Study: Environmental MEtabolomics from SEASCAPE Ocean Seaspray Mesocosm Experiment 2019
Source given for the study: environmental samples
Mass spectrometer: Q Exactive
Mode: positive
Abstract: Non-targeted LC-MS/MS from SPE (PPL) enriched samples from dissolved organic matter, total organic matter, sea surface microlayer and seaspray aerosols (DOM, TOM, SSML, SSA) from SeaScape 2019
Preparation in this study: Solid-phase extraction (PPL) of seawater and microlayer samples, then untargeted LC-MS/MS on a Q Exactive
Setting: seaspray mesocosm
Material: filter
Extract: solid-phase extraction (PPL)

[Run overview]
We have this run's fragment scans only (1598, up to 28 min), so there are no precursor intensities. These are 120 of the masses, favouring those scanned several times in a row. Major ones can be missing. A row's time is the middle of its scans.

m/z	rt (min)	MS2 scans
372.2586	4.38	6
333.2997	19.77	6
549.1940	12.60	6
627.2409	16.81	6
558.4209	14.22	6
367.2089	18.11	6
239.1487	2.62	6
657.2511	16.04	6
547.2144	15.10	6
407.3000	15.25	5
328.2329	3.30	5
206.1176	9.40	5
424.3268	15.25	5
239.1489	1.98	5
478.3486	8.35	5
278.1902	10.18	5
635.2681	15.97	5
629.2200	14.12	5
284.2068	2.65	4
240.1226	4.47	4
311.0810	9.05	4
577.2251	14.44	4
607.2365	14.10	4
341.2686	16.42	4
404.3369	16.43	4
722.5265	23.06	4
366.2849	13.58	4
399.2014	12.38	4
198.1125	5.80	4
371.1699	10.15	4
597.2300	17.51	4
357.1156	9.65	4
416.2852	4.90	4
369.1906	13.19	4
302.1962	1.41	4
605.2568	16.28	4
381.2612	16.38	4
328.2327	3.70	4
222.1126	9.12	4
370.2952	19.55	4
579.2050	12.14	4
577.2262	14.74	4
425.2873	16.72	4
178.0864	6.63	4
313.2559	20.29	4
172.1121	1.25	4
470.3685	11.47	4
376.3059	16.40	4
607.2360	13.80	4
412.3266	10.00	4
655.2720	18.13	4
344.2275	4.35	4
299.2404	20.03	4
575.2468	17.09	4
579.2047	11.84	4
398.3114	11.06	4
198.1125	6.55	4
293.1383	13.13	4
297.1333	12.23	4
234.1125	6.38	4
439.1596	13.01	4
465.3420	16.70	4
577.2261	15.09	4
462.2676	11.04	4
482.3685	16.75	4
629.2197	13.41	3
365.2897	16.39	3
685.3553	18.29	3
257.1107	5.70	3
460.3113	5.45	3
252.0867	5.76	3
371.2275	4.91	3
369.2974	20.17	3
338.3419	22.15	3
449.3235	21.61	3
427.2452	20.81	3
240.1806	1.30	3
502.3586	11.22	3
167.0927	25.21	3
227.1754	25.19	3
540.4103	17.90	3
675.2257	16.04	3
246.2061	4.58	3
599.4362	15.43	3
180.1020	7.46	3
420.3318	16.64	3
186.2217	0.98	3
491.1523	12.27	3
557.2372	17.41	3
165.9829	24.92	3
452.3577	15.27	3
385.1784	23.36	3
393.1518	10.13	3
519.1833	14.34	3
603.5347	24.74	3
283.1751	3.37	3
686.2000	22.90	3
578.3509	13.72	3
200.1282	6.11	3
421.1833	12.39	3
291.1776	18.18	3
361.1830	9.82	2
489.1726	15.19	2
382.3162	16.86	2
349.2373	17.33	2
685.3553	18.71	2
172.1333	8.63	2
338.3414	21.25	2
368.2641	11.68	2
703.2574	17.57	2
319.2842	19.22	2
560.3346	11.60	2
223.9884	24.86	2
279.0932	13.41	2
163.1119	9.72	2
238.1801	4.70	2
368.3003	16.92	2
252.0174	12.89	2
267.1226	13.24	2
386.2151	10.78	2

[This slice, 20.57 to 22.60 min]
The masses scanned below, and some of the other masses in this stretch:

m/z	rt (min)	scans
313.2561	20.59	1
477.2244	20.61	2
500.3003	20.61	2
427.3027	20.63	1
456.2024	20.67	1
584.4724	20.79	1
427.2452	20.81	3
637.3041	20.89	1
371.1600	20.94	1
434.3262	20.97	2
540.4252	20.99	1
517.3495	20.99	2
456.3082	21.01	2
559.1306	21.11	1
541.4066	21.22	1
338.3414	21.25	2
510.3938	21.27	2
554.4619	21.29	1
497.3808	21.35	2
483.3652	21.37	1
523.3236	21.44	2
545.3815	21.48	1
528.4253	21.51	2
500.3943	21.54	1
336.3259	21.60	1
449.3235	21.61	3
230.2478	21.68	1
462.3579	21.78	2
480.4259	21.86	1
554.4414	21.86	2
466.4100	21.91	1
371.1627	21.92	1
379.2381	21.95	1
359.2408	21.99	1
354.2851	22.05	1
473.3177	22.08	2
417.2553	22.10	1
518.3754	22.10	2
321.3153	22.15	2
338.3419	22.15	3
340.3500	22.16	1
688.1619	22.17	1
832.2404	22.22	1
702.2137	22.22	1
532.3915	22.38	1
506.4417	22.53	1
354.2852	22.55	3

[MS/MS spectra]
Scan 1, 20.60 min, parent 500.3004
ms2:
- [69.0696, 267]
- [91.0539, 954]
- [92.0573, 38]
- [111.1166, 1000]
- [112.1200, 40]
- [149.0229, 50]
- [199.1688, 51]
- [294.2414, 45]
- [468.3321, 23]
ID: Ion C29H42NO6+, likely [M+NH4]+ of C29H38O6; structure open. Likely class: Benzene and substituted derivatives.
Peak formulas, by exact mass: 69.0696 C5H9+; 91.0539 C7H7+; 111.1166 C8H15+; 149.0229 C8H5O3+; 199.1688 C12H23O2+; 294.2414 C18H32NO2+

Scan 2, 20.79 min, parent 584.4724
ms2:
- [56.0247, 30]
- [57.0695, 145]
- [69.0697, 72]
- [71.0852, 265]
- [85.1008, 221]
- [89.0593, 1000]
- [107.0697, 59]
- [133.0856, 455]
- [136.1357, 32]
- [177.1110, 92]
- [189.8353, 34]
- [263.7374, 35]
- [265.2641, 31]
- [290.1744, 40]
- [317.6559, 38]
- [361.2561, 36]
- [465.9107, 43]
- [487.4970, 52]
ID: [M+NH4]+ of C30H62O9; a weak lead is CCCCCCCCCCCCCCOCCOCCOCCOCCOCCOCCOCCOCCO or something close to it. Likely class: Organooxygen compounds.
Candidates for C30H62O9 [M+NH4]+, with the chance of each: CCCCCCCCCCCCCCOCCOCCOCCOCCOCCOCCOCCOCCO (0.44); none of these (0.56)
Peak formulas, by exact mass: 57.0695 C4H9+; 69.0697 C5H9+; 71.0852 C5H11+; 85.1008 C6H13+; 89.0593 C4H9O2+; 107.0697 C4H11O3+; 133.0856 C6H13O3+; 177.1110 C8H17O4+

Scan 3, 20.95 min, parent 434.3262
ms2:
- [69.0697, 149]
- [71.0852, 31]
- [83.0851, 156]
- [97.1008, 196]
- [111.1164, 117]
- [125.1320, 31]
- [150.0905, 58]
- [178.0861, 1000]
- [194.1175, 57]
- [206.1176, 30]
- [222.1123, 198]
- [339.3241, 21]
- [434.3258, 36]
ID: Ion formula C26H44NO4+; adduct and structure open.
Peak formulas, by exact mass: 69.0697 C5H9+; 83.0851 C6H11+; 97.1008 C7H13+; 111.1164 C8H15+; 150.0905 C9H12NO+; 178.0861 C10H12NO2+; 194.1175 C11H16NO2+; 222.1123 C12H16NO3+; 434.3258 C26H44NO4+ (precursor)

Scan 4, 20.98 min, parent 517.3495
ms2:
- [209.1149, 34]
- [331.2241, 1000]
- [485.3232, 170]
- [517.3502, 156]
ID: Best ion formula, uncertain: C29H50NaO6+.
Peak formulas, by exact mass: 331.2241 C19H32NaO3+; 485.3232 C28H46NaO5+; 517.3502 C29H50NaO6+ (precursor)

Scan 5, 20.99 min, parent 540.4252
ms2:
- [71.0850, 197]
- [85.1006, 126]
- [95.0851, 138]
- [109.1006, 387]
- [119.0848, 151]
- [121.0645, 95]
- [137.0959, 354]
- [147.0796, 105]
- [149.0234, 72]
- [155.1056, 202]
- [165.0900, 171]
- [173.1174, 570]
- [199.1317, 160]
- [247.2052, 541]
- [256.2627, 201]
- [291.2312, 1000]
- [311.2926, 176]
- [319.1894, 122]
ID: Best ion formula, uncertain: C31H58NO6+.
Peak formulas, by exact mass: 71.0850 C5H11+; 85.1006 C6H13+; 95.0851 C7H11+; 109.1006 C8H13+; 119.0848 C9H11+; 121.0645 C8H9O+; 137.0959 C9H13O+; 147.0796 C10H11O+; 149.0234 C8H5O3+; 155.1056 C9H15O2+; 165.0900 C10H13O2+; 173.1174 C9H17O3+; 199.1317 C11H19O3+; 247.2052 C17H27O+; 256.2627 C16H34NO+; 291.2312 C19H31O2+

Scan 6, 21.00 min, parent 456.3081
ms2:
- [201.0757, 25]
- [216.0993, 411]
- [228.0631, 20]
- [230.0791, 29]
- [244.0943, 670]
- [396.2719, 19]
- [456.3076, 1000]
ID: Ion formula C26H43NNaO4+; adduct and structure open. This ion alone may not settle the call.
Peak formulas, by exact mass: 216.0993 C11H15NNaO2+; 230.0791 C11H13NNaO3+; 244.0943 C12H15NNaO3+; 456.3076 C26H43NNaO4+ (precursor)

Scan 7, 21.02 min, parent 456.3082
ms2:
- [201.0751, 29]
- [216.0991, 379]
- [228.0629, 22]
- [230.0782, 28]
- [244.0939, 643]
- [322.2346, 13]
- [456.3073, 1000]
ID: Ion formula C26H43NNaO4+; adduct and structure open. This ion alone may not settle the call.
Peak formulas, by exact mass: 216.0991 C11H15NNaO2+; 230.0782 C11H13NNaO3+; 244.0939 C12H15NNaO3+; 456.3073 C26H43NNaO4+ (precursor)

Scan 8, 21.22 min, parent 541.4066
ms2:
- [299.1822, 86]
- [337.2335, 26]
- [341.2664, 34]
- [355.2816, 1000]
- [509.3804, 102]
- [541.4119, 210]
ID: Losses from the precursor: CH4O to 509.3804. Formula candidates: C29H58NaO7+ 0.13.

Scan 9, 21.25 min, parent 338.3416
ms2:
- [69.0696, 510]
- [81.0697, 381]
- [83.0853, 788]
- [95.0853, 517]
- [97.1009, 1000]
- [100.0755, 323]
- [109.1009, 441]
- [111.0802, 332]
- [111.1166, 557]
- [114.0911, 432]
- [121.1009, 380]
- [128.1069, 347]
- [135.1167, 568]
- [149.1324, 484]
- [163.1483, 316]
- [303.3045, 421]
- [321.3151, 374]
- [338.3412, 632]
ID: Lipid FA 22:1 amide (C22H43NO, [M+H]+), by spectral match. Double-bond position and branching are not determined. (fatty acid amide).
Peak formulas, by exact mass: 69.0696 C5H9+; 81.0697 C6H9+; 83.0853 C6H11+; 95.0853 C7H11+; 97.1009 C7H13+; 100.0755 C5H10NO+; 109.1009 C8H13+; 111.0802 C7H11O+; 111.1166 C8H15+; 114.0911 C6H12NO+; 121.1009 C9H13+; 128.1069 C7H14NO+; 135.1167 C10H15+; 149.1324 C11H17+; 163.1483 C12H19+; 303.3045 C22H39+; 321.3151 C22H41O+; 338.3412 C22H44NO+ (precursor)

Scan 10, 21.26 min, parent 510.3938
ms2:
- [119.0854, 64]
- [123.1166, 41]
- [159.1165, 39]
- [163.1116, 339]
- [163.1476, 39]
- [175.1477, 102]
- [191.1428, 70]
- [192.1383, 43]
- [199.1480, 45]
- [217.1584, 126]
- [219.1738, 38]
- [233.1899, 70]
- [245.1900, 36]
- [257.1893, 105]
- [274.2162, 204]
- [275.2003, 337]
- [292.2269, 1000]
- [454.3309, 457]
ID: Best ion formula, uncertain: C33H52NO3+.
Peak formulas, by exact mass: 119.0854 C9H11+; 123.1166 C9H15+; 163.1116 C11H15O+; 175.1477 C13H19+; 191.1428 C13H19O+; 192.1383 C12H18NO+; 199.1480 C15H19+; 217.1584 C15H21O+; 233.1899 C16H25O+; 257.1893 C18H25O+; 274.2162 C18H28NO+; 275.2003 C18H27O2+; 292.2269 C18H30NO2+; 454.3309 C29H44NO3+

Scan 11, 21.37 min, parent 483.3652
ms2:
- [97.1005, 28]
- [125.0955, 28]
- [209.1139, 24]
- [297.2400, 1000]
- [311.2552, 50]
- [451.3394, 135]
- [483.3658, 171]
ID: Ion C26H52NaO6+, likely [M+Na]+ of C26H52O6; structure open.
Peak formulas, by exact mass: 297.2400 C16H34NaO3+; 311.2552 C17H36NaO3+; 451.3394 C25H48NaO5+; 483.3658 C26H52NaO6+ (precursor)

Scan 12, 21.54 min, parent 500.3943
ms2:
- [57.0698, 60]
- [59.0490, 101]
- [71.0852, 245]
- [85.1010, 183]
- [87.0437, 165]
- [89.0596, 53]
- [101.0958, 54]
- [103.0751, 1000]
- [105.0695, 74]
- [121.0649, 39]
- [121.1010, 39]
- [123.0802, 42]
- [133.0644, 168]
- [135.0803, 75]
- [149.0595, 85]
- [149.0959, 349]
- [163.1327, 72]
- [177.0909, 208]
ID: Ion formula C28H54NO6+; adduct and structure open. Likely class: Phenol ethers.
Peak formulas, by exact mass: 57.0698 C4H9+; 59.0490 C3H7O+; 71.0852 C5H11+; 85.1010 C6H13+; 87.0437 C4H7O2+; 101.0958 C6H13O+; 103.0751 C5H11O2+; 105.0695 C8H9+; 123.0802 C8H11O+; 133.0644 C9H9O+; 135.0803 C9H11O+; 149.0595 C9H9O2+; 149.0959 C10H13O+; 163.1327 C8H19O3+; 177.0909 C11H13O2+

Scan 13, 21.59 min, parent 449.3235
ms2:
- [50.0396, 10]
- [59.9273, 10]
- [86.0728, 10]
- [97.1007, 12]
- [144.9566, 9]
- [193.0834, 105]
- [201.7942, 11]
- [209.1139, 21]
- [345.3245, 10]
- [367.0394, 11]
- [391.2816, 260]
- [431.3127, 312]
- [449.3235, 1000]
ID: Ion C25H46NaO5+, likely [M+Na]+ of C25H46O5; structure open.
Peak formulas, by exact mass: 193.0834 C9H14NaO3+; 209.1139 C10H18NaO3+; 391.2816 C22H40NaO4+; 431.3127 C25H44NaO4+; 449.3235 C25H46NaO5+ (precursor)

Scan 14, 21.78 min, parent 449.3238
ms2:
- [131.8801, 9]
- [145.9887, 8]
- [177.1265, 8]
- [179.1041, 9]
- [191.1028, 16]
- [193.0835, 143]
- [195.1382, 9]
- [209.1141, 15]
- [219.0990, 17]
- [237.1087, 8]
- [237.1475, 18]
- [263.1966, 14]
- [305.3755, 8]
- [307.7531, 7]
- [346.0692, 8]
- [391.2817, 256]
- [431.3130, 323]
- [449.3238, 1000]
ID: Ion C25H46NaO5+, likely [M+Na]+ of C25H46O5; structure open.
Peak formulas, by exact mass: 193.0835 C9H14NaO3+; 209.1141 C10H18NaO3+; 219.0990 C11H16NaO3+; 237.1475 C14H21O3+; 391.2817 C22H40NaO4+; 431.3130 C25H44NaO4+; 449.3238 C25H46NaO5+ (precursor)

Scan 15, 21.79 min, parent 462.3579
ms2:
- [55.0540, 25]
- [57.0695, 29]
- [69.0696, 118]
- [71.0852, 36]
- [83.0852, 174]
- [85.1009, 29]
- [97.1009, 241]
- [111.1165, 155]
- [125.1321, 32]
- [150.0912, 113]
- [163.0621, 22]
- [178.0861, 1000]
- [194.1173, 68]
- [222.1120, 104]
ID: Ion formula C28H48NO4+; adduct and structure open.
Peak formulas, by exact mass: 69.0696 C5H9+; 83.0852 C6H11+; 97.1009 C7H13+; 111.1165 C8H15+; 150.0912 C9H12NO+; 178.0861 C10H12NO2+; 194.1173 C11H16NO2+; 222.1120 C12H16NO3+

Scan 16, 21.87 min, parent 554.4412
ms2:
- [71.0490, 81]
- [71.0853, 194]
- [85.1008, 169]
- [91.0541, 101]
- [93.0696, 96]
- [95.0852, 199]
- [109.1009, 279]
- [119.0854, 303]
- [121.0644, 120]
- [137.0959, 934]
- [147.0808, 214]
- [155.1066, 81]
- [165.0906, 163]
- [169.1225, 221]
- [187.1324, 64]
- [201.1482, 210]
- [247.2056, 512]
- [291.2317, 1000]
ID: Ion C32H60NO6+, likely [M+NH4]+ of C32H56O6; structure open.
Peak formulas, by exact mass: 71.0490 C4H7O+; 71.0853 C5H11+; 85.1008 C6H13+; 91.0541 C7H7+; 93.0696 C7H9+; 95.0852 C7H11+; 109.1009 C8H13+; 119.0854 C9H11+; 121.0644 C8H9O+; 137.0959 C9H13O+; 147.0808 C10H11O+; 155.1066 C9H15O2+; 165.0906 C10H13O2+; 169.1225 C10H17O2+; 187.1324 C10H19O3+; 201.1482 C11H21O3+; 247.2056 C17H27O+; 291.2317 C19H31O2+

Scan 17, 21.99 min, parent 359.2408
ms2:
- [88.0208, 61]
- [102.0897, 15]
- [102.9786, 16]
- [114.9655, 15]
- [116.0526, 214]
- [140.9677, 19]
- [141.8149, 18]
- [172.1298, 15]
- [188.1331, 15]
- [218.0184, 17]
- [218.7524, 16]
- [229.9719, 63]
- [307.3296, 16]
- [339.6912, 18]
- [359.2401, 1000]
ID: Ion formula C17H36NaO6+; adduct and structure open. This ion alone may not settle the call.

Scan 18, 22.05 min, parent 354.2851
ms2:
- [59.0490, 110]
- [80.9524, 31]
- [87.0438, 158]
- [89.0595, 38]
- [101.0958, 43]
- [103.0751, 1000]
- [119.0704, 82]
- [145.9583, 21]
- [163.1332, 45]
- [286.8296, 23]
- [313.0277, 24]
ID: Ion C17H40NO6+, likely [M+NH4]+ of C17H36O6; structure open. Likely class: Organooxygen compounds.
Candidates for C17H36O6 [M+NH4]+, with the chance of each: CCCCOCCOCCOCOCCOCCOCCCC (0.42); none of these (0.58)
Peak formulas, by exact mass: 59.0490 C3H7O+; 87.0438 C4H7O2+; 101.0958 C6H13O+; 103.0751 C5H11O2+; 119.0704 C5H11O3+; 163.1332 C8H19O3+

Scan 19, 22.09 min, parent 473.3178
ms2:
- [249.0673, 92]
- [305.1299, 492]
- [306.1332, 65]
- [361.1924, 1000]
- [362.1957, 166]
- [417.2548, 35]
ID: Ion C29H46O3P+, likely [M+H]+ of C29H45O3P; structure open. Likely class: Benzene and substituted derivatives.
Candidates for C29H45O3P [M+H]+, with the chance of each: CC(C)(C)c1ccc(OP(C)(=O)Oc2ccc(C(C)(C)C)cc2C(C)(C)C)c(C(C)(C)C)c1 (0.25); bis(2,4-ditert-butylphenyl) methyl phosphite, COP(Oc1ccc(C(C)(C)C)cc1C(C)(C)C)Oc1ccc(C(C)(C)C)cc1C(C)(C)C (0.14); Cc1cc(C(C)(C)C)c(OP(O)Oc2ccc(C(C)(C)C)cc2C(C)(C)C)c(C(C)(C)C)c1 (0.11); none of these (0.50)
Peak formulas, by exact mass: 249.0673 C13H14O3P+; 305.1299 C17H22O3P+; 361.1924 C21H30O3P+

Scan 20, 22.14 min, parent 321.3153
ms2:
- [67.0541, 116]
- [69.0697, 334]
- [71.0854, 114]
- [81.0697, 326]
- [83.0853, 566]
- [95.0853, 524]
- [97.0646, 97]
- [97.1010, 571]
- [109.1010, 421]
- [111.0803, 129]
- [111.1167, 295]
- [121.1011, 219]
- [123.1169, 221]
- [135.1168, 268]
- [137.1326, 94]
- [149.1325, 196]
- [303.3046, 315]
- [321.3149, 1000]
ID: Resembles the [M+H-H2O]+ spectrum of FA 18:1 (m/z 265.2526); the precursor differs by +C4H8. Ion formula C22H41O+. Probably C4H8 more (longer chain); the site is not known.
Peak formulas, by exact mass: 67.0541 C5H7+; 69.0697 C5H9+; 71.0854 C5H11+; 81.0697 C6H9+; 83.0853 C6H11+; 95.0853 C7H11+; 97.0646 C6H9O+; 97.1010 C7H13+; 109.1010 C8H13+; 111.0803 C7H11O+; 111.1167 C8H15+; 121.1011 C9H13+; 123.1169 C9H15+; 135.1168 C10H15+; 137.1326 C10H17+; 149.1325 C11H17+; 303.3046 C22H39+; 321.3149 C22H41O+ (precursor)

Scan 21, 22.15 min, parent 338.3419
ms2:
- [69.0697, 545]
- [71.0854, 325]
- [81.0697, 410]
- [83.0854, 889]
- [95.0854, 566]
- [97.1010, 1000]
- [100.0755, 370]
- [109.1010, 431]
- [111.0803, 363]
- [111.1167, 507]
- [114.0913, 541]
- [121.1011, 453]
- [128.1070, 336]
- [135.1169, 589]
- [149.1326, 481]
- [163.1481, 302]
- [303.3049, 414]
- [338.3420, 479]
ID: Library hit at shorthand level: FA 22:1 amide | C22H43NO | [M+H]+.
Peak formulas, by exact mass: 69.0697 C5H9+; 71.0854 C5H11+; 81.0697 C6H9+; 83.0854 C6H11+; 95.0854 C7H11+; 97.1010 C7H13+; 100.0755 C5H10NO+; 109.1010 C8H13+; 111.0803 C7H11O+; 111.1167 C8H15+; 114.0913 C6H12NO+; 121.1011 C9H13+; 128.1070 C7H14NO+; 135.1169 C10H15+; 149.1326 C11H17+; 163.1481 C12H19+; 303.3049 C22H39+; 338.3420 C22H44NO+ (precursor)

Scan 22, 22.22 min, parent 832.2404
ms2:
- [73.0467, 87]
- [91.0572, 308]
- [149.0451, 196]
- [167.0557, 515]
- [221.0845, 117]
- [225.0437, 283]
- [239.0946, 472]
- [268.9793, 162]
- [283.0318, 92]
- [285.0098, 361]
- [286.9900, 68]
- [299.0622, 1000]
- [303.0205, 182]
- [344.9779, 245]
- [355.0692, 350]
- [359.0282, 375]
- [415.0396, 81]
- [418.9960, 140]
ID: Likely siloxane background ion.

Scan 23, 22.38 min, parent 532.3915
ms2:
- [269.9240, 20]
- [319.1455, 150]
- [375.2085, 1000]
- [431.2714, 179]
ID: [M+NH4]+ of C32H51O3P; best candidate, uncertain: Irgafos 38, CCOP(Oc1c(C)cc(C(C)(C)C)cc1C(C)(C)C)Oc1c(C)cc(C(C)(C)C)cc1C(C)(C)C.
Candidates for C32H51O3P [M+NH4]+, with the chance of each: Irgafos 38, CCOP(Oc1c(C)cc(C(C)(C)C)cc1C(C)(C)C)Oc1c(C)cc(C(C)(C)C)cc1C(C)(C)C (0.54); bis(2,6-ditert-butyl-4-methylphenyl) ethyl phosphite, CCOP(Oc1c(C(C)(C)C)cc(C)cc1C(C)(C)C)Oc1c(C(C)(C)C)cc(C)cc1C(C)(C)C (0.21); none of these (0.25)
Peak formulas, by exact mass: 319.1455 C18H24O3P+; 375.2085 C22H32O3P+; 431.2714 C26H40O3P+

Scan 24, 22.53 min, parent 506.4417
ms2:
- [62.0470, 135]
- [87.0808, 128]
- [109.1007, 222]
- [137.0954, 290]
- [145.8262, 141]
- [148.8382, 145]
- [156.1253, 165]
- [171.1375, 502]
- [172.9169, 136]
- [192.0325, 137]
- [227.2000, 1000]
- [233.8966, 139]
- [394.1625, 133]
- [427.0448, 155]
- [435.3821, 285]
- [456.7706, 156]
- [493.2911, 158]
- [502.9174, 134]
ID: Best ion formula, uncertain: C28H60NO6+.
Peak formulas, by exact mass: 87.0808 C5H11O+; 109.1007 C8H13+; 137.0954 C9H13O+; 171.1375 C10H19O2+; 227.2000 C14H27O2+; 435.3821 C28H51O3+

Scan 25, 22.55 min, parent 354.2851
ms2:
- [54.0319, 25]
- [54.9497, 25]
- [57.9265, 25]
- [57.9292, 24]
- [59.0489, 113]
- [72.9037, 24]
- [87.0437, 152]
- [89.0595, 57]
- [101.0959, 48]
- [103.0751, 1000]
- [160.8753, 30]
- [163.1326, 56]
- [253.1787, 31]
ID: Ion C17H40NO6+, likely [M+NH4]+ of C17H36O6; structure open.
Candidates for C17H36O6 [M+NH4]+, with the chance of each: CCCCOCCOCCOCOCCOCCOCCCC (0.42); none of these (0.58)
Peak formulas, by exact mass: 59.0489 C3H7O+; 87.0437 C4H7O2+; 89.0595 C4H9O2+; 101.0959 C6H13O+; 103.0751 C5H11O2+; 163.1326 C8H19O3+

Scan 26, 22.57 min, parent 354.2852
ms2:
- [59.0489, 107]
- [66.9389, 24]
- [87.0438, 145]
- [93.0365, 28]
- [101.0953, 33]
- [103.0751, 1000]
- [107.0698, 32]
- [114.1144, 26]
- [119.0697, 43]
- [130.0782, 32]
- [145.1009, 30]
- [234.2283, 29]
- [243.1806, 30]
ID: Ion C17H40NO6+, likely [M+NH4]+ of C17H36O6; structure open.
Candidates for C17H36O6 [M+NH4]+, with the chance of each: CCCCOCCOCCOCOCCOCCOCCCC (0.42); none of these (0.58)
Peak formulas, by exact mass: 59.0489 C3H7O+; 87.0438 C4H7O2+; 103.0751 C5H11O2+; 119.0697 C5H11O3+

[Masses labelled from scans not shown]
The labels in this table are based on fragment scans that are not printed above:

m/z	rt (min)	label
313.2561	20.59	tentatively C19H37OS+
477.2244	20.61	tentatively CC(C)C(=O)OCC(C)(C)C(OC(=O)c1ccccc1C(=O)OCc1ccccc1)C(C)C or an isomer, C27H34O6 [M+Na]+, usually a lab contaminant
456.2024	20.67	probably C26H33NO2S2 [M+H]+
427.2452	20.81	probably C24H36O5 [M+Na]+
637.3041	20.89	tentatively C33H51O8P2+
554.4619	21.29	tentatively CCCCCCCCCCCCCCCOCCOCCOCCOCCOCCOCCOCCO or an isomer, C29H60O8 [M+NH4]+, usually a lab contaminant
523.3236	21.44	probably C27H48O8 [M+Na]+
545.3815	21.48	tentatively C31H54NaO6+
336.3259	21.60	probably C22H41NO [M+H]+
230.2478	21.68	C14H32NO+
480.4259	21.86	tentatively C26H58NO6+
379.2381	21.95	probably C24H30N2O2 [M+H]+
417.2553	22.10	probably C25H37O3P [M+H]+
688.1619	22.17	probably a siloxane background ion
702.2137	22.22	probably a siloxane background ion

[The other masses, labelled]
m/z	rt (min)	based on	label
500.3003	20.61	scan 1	probably C29H38O6 [M+NH4]+
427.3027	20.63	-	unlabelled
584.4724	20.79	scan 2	tentatively CCCCCCCCCCCCCCOCCOCCOCCOCCOCCOCCOCCOCCO or an isomer, C30H62O9 [M+NH4]+, usually a lab contaminant
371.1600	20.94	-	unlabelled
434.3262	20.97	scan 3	C26H44NO4+
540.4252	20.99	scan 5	tentatively C31H58NO6+
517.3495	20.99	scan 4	tentatively C29H50NaO6+
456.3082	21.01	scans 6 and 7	probably C26H43NNaO4+
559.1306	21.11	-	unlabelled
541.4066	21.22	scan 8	unlabelled
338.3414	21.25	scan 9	putatively FA 22:1 amide, C22H43NO [M+H]+, usually a lab contaminant
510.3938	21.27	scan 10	tentatively C33H52NO3+
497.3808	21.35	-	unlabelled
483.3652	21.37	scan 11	probably C26H52O6 [M+Na]+
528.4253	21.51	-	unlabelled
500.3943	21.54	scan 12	C28H54NO6+
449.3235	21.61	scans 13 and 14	probably C25H46O5 [M+Na]+
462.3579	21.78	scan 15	C28H48NO4+
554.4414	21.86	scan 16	probably C32H56O6 [M+NH4]+
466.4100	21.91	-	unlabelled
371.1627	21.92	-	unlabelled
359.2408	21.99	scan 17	probably C17H36NaO6+
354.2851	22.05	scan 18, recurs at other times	probably C17H36O6 [M+NH4]+ (perhaps background, or a peak's tail)
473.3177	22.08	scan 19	probably C29H45O3P [M+H]+
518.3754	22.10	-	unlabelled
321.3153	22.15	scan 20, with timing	probably [M+H-NH3]+ of the molecule that gives 338.3419 (putatively FA 22:1 amide), usually a lab contaminant
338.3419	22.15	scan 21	putatively FA 22:1 amide, C22H43NO [M+H]+, usually a lab contaminant
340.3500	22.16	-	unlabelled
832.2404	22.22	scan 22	probably a siloxane background ion
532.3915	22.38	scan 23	tentatively Irgafos 38, C32H51O3P [M+NH4]+, usually a lab contaminant
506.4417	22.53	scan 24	tentatively C28H60NO6+
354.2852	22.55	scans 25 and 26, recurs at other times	probably C17H36O6 [M+NH4]+ (perhaps background, or a peak's tail)

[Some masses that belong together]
- At 22.15 min, 2 masses probably come from one molecule, putatively FA 22:1 amide (C22H43NO), usually a lab contaminant: 338.3419 [M+H]+ and 321.3153 [M+H-NH3]+.